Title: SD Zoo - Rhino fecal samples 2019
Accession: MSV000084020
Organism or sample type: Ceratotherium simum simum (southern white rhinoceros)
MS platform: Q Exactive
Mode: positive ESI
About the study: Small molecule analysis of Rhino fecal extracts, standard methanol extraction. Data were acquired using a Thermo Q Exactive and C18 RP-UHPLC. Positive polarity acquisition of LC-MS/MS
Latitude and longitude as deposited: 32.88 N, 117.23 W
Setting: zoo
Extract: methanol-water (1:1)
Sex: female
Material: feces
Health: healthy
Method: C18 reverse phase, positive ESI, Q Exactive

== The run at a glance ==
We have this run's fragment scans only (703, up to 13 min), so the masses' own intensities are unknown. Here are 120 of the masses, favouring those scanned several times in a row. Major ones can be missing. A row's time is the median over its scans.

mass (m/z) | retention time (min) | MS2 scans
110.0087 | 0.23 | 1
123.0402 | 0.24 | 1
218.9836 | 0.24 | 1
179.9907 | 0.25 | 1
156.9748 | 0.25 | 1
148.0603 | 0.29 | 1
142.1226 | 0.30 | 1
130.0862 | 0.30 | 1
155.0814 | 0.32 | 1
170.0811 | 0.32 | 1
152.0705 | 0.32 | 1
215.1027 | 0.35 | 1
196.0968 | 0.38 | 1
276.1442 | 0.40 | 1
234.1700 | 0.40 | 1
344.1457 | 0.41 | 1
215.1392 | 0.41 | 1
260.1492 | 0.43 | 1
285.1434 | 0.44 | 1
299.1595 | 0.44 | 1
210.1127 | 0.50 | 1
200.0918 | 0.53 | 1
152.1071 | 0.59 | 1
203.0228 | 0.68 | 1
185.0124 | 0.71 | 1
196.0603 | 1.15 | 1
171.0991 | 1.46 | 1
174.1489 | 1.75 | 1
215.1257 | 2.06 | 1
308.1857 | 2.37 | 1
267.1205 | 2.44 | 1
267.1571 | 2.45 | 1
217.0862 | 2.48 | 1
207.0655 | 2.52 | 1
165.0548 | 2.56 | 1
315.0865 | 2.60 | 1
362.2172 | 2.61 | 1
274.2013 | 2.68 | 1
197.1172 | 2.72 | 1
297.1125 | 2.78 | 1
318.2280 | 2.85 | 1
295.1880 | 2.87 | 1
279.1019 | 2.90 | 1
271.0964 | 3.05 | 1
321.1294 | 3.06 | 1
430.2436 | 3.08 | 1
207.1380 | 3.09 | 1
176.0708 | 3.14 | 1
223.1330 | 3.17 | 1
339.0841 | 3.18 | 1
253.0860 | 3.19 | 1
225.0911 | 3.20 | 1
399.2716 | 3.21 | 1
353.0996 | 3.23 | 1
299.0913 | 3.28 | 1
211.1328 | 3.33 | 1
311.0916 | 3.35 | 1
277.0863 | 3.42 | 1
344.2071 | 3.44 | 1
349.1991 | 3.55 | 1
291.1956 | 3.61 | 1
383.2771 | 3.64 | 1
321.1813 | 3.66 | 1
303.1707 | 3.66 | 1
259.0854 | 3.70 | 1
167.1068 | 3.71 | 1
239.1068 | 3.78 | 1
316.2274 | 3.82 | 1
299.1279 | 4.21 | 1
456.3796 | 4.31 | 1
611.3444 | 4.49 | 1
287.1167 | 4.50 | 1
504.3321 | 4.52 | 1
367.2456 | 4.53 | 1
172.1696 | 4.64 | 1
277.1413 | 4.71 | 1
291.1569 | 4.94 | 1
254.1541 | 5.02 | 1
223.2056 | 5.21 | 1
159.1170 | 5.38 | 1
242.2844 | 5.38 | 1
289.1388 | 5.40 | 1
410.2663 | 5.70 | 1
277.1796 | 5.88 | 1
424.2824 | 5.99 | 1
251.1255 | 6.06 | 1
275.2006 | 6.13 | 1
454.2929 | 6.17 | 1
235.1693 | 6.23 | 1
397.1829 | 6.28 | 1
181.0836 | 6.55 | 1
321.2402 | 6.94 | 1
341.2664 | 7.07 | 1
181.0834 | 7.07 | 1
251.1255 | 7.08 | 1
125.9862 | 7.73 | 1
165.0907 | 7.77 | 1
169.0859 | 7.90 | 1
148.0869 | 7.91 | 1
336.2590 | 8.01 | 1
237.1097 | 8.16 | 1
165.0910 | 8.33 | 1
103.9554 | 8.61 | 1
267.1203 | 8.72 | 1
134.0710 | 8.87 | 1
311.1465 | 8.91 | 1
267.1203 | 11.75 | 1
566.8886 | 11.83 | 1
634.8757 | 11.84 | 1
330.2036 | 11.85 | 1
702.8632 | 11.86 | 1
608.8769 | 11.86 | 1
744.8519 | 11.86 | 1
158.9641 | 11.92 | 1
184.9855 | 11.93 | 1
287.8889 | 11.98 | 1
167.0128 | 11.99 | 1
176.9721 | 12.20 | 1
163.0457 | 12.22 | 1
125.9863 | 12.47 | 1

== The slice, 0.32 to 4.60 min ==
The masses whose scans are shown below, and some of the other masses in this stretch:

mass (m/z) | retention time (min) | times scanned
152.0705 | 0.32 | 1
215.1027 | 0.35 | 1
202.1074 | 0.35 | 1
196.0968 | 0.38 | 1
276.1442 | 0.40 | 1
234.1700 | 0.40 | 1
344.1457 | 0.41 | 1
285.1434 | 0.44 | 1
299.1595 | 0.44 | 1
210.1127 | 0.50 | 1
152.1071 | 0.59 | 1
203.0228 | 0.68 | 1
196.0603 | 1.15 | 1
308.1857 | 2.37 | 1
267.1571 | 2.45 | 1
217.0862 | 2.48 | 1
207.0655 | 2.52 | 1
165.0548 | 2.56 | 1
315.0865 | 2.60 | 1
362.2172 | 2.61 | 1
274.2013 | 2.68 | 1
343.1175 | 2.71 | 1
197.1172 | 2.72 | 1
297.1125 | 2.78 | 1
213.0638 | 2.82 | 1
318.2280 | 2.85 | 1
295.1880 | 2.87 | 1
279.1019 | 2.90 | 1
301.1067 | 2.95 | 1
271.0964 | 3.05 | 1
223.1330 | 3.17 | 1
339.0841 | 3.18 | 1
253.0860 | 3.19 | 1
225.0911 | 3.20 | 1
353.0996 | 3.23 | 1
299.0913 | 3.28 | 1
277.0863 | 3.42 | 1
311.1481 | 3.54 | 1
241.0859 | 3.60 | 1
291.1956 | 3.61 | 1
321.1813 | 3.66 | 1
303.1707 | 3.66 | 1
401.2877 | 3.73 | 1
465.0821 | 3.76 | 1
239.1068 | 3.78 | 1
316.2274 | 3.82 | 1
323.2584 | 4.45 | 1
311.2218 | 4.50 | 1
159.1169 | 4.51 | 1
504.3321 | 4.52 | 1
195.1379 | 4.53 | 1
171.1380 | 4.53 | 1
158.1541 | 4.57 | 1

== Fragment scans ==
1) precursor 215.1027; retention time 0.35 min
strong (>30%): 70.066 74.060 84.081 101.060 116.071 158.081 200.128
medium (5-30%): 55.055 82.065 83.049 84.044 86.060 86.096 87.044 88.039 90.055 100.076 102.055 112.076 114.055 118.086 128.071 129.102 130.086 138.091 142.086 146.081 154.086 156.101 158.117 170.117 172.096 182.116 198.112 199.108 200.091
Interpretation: Ion C9H15N2O4+, likely [M+H]+ of C9H14N2O4; structure open. Class: Carboxylic acids and derivatives.
Fragment ions:
172.096: C8H14NO3+ loss of HNCO
158.081: C7H12NO3+ loss of C2H3NO
156.101: C8H14NO2+ loss of CHNO2
154.086: C8H12NO2+ loss of CH3NO2
146.081: C6H12NO3+ loss of C3H3NO
142.086: C7H12NO2+ loss of C2H3NO2
138.091: C8H12NO+ loss of CH3NO3
130.086: C6H12NO2+ loss of C3H3NO2
129.102: C6H13N2O+ loss of C3H2O3
128.071: C6H10NO2+ loss of C3H5NO2
118.086: C5H12NO2+ loss of C4H3NO2
116.071: C5H10NO2+ loss of C4H5NO2
114.055: C5H8NO2+ loss of C4H7NO2
112.076: C6H10NO+ loss of C3H5NO3
102.055: C4H8NO2+ loss of C5H7NO2
101.060: C5H9O2+ loss of C4H6N2O2
100.076: C5H10NO+ loss of C4H5NO3
90.055: C3H8NO2+ loss of C6H7NO2
88.039: C3H6NO2+ loss of C6H9NO2
87.044: C4H7O2+ loss of C5H8N2O2
86.096: C5H12N+ loss of C4H3NO4
86.060: C4H8NO+ loss of C5H7NO3
84.081: C5H10N+ loss of C4H5NO4
84.044: C4H6NO+ loss of C5H9NO3
83.049: C5H7O+ loss of C4H8N2O3
82.065: C5H8N+ loss of C4H7NO4
74.060: C3H8NO+ loss of C6H7NO3
70.066: C4H8N+ loss of C5H7NO4
55.055: C4H7+ loss of C5H8N2O4

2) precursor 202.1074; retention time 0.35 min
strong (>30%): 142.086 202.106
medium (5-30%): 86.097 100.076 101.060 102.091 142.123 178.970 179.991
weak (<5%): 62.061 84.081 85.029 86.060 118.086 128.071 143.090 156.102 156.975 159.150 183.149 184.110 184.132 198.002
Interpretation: Composition C9H16NO4+; not identified further.
Fragment ions:
202.106: C9H16NO4+ precursor
156.102: C8H14NO2+ loss of CH2O2
142.086: C7H12NO2+ loss of C2H4O2
118.086: C5H12NO2+ loss of C4H4O2
102.091: C5H12NO+ loss of C4H4O3
101.060: C5H9O2+ loss of C4H7NO2
100.076: C5H10NO+ loss of C4H6O3
86.097: C5H12N+ loss of C4H4O4

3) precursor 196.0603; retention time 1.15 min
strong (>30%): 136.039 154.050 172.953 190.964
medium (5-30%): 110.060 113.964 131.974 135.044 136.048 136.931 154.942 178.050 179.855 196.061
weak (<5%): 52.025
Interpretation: Ion formula probably C9H10NO4+. Much of the strong signal is not assigned to this ion.

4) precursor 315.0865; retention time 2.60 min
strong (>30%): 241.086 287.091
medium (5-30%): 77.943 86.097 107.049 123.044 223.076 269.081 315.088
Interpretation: Composition C17H15O6+; not identified further.
Fragment ions:
315.088: C17H15O6+ precursor
287.091: C16H15O5+ loss of CO
269.081: C16H13O4+ loss of CH2O2
241.086: C15H13O3+ loss of C2H2O3
223.076: C15H11O2+ loss of C2H4O4
123.044: C7H7O2+ loss of C10H8O4
107.049: C7H7O+

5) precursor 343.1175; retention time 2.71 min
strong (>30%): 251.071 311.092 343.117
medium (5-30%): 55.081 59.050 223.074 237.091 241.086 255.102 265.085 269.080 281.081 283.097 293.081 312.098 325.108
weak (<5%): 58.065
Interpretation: Composition C19H19O6+; not identified further.
Fragment ions:
343.117: C19H19O6+ precursor
311.092: C18H15O5+ loss of CH4O
293.081: C18H13O4+
283.097: C17H15O4+ loss of C2H4O2
281.081: C17H13O4+ loss of C2H6O2
269.080: C16H13O4+ loss of C3H6O2
255.102: C16H15O3+ loss of C3H4O3
251.071: C16H11O3+ loss of C3H8O3
241.086: C15H13O3+ loss of C4H6O3
237.091: C16H13O2+ loss of C3H6O4
59.050: C3H7O+

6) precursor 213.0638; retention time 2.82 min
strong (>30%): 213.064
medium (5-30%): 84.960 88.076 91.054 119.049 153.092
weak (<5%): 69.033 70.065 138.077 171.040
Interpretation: Composition C10H10N2NaO2+; not identified further. This ion alone may not settle the call.
Fragment ions:
213.064: C10H10N2NaO2+ precursor
119.049: C8H7O+ loss of C2H3N2NaO
91.054: C7H7+ loss of C3H3N2NaO2
70.065: C4H8N+ loss of C6H2NNaO2
69.033: C4H5O+ loss of C6H5N2NaO

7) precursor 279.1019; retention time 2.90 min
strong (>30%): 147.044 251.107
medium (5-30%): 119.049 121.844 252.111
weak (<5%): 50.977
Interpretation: Ranked ion formulas (unconfirmed): C18H15O3+, score 0.78. If C18H15O3+: assigned ions: 251.107 C17H15O2+, 147.044 C9H7O2+, 119.049 C8H7O+. Losses from the precursor: CO to 251.107.

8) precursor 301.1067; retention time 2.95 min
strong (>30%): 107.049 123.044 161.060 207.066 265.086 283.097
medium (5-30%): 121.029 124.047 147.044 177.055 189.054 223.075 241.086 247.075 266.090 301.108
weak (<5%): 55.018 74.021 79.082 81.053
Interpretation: Ion C17H17O5+, likely [M+H]+ of C17H16O5; structure open.
Fragment ions:
301.108: C17H17O5+ precursor
283.097: C17H15O4+ loss of H2O
265.086: C17H13O3+ loss of 2 H2O
247.075: C17H11O2+ loss of 3 H2O
241.086: C15H13O3+ loss of C2H4O2
223.075: C15H11O2+ loss of C2H6O3
207.066: C11H11O4+ loss of C6H6O
189.054: C11H9O3+ loss of C6H8O2
177.055: C10H9O3+ loss of C7H8O2
161.060: C10H9O2+ loss of C7H8O3
147.044: C9H7O2+ loss of C8H10O3
123.044: C7H7O2+ loss of C10H10O3
121.029: C7H5O2+ loss of C10H12O3
107.049: C7H7O+ loss of C10H10O4
55.018: C3H3O+

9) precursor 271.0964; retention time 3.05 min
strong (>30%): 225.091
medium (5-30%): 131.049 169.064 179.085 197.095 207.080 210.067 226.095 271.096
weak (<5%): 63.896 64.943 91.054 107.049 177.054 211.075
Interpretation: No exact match. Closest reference: Ketoprofen, CC(C(=O)O)c1cccc(C(=O)c2ccccc2)c1 ([M+H]+ 255.1016), shifted by +15.9949 (+O). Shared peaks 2, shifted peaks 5. So [M+H]+ of C16H14O4. Treat the relationship as a lead only.
Fragment ions:
271.096: C16H15O4+ precursor
225.091: C15H13O2+ loss of CH2O2
211.075: C14H11O2+ loss of C2H4O2
210.067: C14H10O2+•
207.080: C15H11O+ loss of CH2O2 + H2O
197.095: C14H13O+ loss of C2H2O3
177.054: C10H9O3+ loss of C6H6O
131.049: C9H7O+ loss of C7H8O3

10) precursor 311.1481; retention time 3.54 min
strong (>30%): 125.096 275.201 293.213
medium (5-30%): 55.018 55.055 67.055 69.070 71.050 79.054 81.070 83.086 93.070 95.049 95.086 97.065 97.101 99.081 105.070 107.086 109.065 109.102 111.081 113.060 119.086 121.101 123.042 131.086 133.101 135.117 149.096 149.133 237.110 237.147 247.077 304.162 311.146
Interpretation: Small ions: 149.096 C10H13O+, 135.117 C10H15+, 133.101 C10H13+, 131.086 C10H11+, 125.096 C8H13O+, 121.101 C9H13+, 119.086 C9H11+, 113.060 C6H9O2+, 111.081 C7H11O+, 109.102 C8H13+, 109.065 C7H9O+, 107.086 C8H11+, 105.070 C8H9+, 99.081 C6H11O+, 97.101 C7H13+, 97.065 C6H9O+, 95.086 C7H11+, 95.049 C6H7O+, 93.070 C7H9+, 83.086 C6H11+, 81.070 C6H9+, 79.054 C6H7+, 69.070 C5H9+, 55.055 C4H7+.

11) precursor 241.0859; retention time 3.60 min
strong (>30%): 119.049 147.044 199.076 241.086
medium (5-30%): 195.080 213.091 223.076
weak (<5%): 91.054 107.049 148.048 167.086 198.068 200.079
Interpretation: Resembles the [M+H]+ spectrum of p-coumaric acid (O=C(O)C=Cc1ccc(O)cc1, m/z 165.0546); the precursor differs by +C6H4. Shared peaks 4, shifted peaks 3. Formula C15H12O3, [M+H]+. The scaffold is a hypothesis.
Fragment ions:
241.086: C15H13O3+ precursor
223.076: C15H11O2+ loss of H2O
199.076: C13H11O2+ loss of C2H2O
195.080: C14H11O+ loss of CH2O2
167.086: C13H11+ loss of C2H2O3
147.044: C9H7O2+ loss of C6H6O
119.049: C8H7O+ loss of C7H6O2
91.054: C7H7+ loss of C8H6O3

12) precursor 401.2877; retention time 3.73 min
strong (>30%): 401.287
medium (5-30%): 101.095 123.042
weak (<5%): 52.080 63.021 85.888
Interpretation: Ion formula probably C20H42NaO6+. This ion alone may not settle the call.

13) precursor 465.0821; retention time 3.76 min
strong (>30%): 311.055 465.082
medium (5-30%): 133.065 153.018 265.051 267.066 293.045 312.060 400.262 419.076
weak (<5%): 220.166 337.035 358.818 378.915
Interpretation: Ion C24H17O10+, likely [M+H]+ of C24H16O10; structure open.
Fragment ions:
465.082: C24H17O10+ precursor
419.076: C23H15O8+ loss of CH2O2
311.055: C17H11O6+ loss of C7H6O4
293.045: C17H9O5+ loss of C7H8O5
267.066: C16H11O4+ loss of C8H6O6
153.018: C7H5O4+
133.065: C9H9O+

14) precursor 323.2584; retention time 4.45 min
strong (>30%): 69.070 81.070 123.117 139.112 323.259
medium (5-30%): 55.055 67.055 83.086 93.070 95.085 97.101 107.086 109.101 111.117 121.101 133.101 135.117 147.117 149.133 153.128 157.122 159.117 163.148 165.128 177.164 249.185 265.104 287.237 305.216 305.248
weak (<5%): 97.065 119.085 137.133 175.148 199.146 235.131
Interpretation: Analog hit: FA 18:1;O2 | [M+H-H2O]+ | delta +26.0157 | +C2H2. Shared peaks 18, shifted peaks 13. Ion formula C20H35O3+. The formula is firmer than the structure.
Fragment ions:
323.259: C20H35O3+ precursor
305.248: C20H33O2+ loss of H2O
287.237: C20H31O+ loss of 2 H2O
177.164: C13H21+ loss of C7H14O3
175.148: C13H19+ loss of C7H16O3
165.128: C11H17O+ loss of C9H18O2
163.148: C12H19+ loss of C8H16O3
159.117: C12H15+
153.128: C10H17O+ loss of C10H18O2
149.133: C11H17+ loss of C9H18O3
147.117: C11H15+ loss of C9H20O3
139.112: C9H15O+ loss of C11H20O2
137.133: C10H17+ loss of C10H18O3
135.117: C10H15+ loss of C10H20O3
133.101: C10H13+ loss of C10H22O3
123.117: C9H15+
121.101: C9H13+
119.085: C9H11+
111.117: C8H15+
109.101: C8H13+
107.086: C8H11+
97.101: C7H13+
97.065: C6H9O+
95.085: C7H11+
93.070: C7H9+
83.086: C6H11+
81.070: C6H9+
69.070: C5H9+
67.055: C5H7+
55.055: C4H7+

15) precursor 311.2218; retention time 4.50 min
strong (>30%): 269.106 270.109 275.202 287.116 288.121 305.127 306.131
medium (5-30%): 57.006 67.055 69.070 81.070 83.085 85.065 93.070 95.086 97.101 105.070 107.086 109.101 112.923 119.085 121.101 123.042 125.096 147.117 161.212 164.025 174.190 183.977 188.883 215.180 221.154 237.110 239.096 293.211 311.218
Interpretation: Composition C18H31O4+; not identified further. This scan alone may not settle the call. Much of the strong signal is not assigned to this ion.

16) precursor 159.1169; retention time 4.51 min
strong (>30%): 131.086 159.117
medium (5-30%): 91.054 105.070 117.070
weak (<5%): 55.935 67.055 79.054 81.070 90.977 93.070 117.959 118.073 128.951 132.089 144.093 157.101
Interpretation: Composition C12H15+; not identified further.
Fragment ions:
159.117: C12H15+ precursor
131.086: C10H11+ loss of C2H4
117.070: C9H9+ loss of C3H6
105.070: C8H9+ loss of C4H6
91.054: C7H7+ loss of C5H8
81.070: C6H9+ loss of C6H6
79.054: C6H7+ loss of C6H8
67.055: C5H7+ loss of C7H8

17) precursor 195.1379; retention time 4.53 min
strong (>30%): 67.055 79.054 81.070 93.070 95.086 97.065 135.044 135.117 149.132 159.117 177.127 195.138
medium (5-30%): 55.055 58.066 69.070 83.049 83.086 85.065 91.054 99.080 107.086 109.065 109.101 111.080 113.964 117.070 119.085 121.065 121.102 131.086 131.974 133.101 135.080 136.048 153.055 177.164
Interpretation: Composition C12H19O2+; not identified further.
Fragment ions:
195.138: C12H19O2+ precursor
177.127: C12H17O+ loss of H2O
159.117: C12H15+ loss of 2 H2O
149.132: C11H17+ loss of CH2O2
135.117: C10H15+ loss of C2H4O2
135.080: C9H11O+ loss of C3H8O
133.101: C10H13+ loss of C2H6O2
131.086: C10H11+
121.102: C9H13+ loss of C3H6O2
121.065: C8H9O+ loss of C4H10O
119.085: C9H11+ loss of C3H8O2
117.070: C9H9+
111.080: C7H11O+ loss of C5H8O
109.101: C8H13+ loss of C4H6O2
109.065: C7H9O+ loss of C5H10O
107.086: C8H11+ loss of C4H8O2
99.080: C6H11O+ loss of C6H8O
97.065: C6H9O+ loss of C6H10O
95.086: C7H11+ loss of C5H8O2
93.070: C7H9+ loss of C5H10O2
91.054: C7H7+ loss of C5H12O2
85.065: C5H9O+ loss of C7H10O
83.086: C6H11+ loss of C6H8O2
83.049: C5H7O+ loss of C7H12O
81.070: C6H9+ loss of C6H10O2
79.054: C6H7+ loss of C6H12O2
69.070: C5H9+ loss of C7H10O2
67.055: C5H7+ loss of C7H12O2
55.055: C4H7+ loss of C8H12O2

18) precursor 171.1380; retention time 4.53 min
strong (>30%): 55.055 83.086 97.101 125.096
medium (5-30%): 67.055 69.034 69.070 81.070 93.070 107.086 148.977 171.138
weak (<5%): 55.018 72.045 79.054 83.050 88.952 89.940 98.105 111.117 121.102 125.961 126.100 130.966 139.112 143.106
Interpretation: Composition C10H19O2+; not identified further.
Fragment ions:
171.138: C10H19O2+ precursor
139.112: C9H15O+ loss of CH4O
125.096: C8H13O+ loss of C2H6O
107.086: C8H11+
97.101: C7H13+ loss of C3H6O2
93.070: C7H9+
83.086: C6H11+ loss of C4H8O2
83.050: C5H7O+ loss of C5H12O
81.070: C6H9+ loss of C4H10O2
79.054: C6H7+
69.070: C5H9+ loss of C5H10O2
69.034: C4H5O+ loss of C6H14O
67.055: C5H7+ loss of C5H12O2
55.055: C4H7+ loss of C6H12O2
55.018: C3H3O+ loss of C7H16O

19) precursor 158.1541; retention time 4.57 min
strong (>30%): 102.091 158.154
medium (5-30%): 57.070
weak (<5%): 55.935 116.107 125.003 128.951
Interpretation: Ion C9H20NO+, likely [M+H]+ of C9H19NO; structure open.
Fragment ions:
158.154: C9H20NO+ precursor
102.091: C5H12NO+ loss of C4H8
57.070: C4H9+ loss of C5H11NO

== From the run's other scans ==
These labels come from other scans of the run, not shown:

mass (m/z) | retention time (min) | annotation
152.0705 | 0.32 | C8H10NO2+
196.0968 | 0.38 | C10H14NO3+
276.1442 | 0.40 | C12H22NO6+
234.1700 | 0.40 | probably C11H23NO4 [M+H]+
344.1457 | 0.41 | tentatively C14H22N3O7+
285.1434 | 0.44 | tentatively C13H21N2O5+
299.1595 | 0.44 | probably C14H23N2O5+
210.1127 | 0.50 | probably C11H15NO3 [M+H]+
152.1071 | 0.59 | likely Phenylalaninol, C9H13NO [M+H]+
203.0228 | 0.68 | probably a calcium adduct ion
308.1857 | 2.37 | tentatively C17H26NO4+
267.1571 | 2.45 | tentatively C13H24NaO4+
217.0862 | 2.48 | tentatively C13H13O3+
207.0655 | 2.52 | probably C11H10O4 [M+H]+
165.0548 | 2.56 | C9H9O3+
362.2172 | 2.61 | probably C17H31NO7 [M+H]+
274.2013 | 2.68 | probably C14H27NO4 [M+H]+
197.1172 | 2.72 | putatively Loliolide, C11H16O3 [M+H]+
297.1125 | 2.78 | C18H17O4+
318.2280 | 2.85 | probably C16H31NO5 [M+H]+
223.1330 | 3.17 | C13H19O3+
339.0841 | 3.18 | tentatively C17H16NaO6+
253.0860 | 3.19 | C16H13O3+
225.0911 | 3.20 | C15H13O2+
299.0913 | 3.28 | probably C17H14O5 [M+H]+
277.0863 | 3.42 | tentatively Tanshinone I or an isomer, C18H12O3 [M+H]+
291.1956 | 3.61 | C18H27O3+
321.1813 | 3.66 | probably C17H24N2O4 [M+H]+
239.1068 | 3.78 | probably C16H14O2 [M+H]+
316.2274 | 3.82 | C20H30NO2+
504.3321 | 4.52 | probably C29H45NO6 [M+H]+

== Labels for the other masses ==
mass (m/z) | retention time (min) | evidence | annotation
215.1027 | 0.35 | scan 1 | probably C9H14N2O4 [M+H]+
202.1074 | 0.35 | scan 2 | C9H16NO4+
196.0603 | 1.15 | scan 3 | tentatively C9H10NO4+ (the spectrum may be mixed)
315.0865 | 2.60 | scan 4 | C17H15O6+
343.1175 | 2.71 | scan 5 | C19H19O6+
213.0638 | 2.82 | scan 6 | probably C10H10N2NaO2+
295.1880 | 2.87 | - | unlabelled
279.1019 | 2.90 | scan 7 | unlabelled
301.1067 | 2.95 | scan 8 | probably C17H16O5 [M+H]+
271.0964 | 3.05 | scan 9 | probably C16H14O4 [M+H]+
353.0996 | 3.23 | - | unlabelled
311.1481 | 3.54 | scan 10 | unlabelled
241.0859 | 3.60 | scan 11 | probably C15H12O3 [M+H]+
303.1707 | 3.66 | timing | probably [M+H-H2O]+ of the molecule that gives 321.1813 (C17H24N2O4)
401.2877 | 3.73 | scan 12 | tentatively C20H42NaO6+
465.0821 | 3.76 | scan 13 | probably C24H16O10 [M+H]+
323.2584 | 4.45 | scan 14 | C20H35O3+
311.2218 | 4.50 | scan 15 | probably C18H31O4+ (the spectrum may be mixed)
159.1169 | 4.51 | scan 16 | C12H15+
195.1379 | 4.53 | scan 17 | C12H19O2+
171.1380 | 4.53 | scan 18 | C10H19O2+
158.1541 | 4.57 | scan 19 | probably C9H19NO [M+H]+

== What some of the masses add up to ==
- At 3.66 min, 2 masses probably come from one molecule, C17H24N2O4: 321.1813 [M+H]+ and 303.1707 [M+H-H2O]+.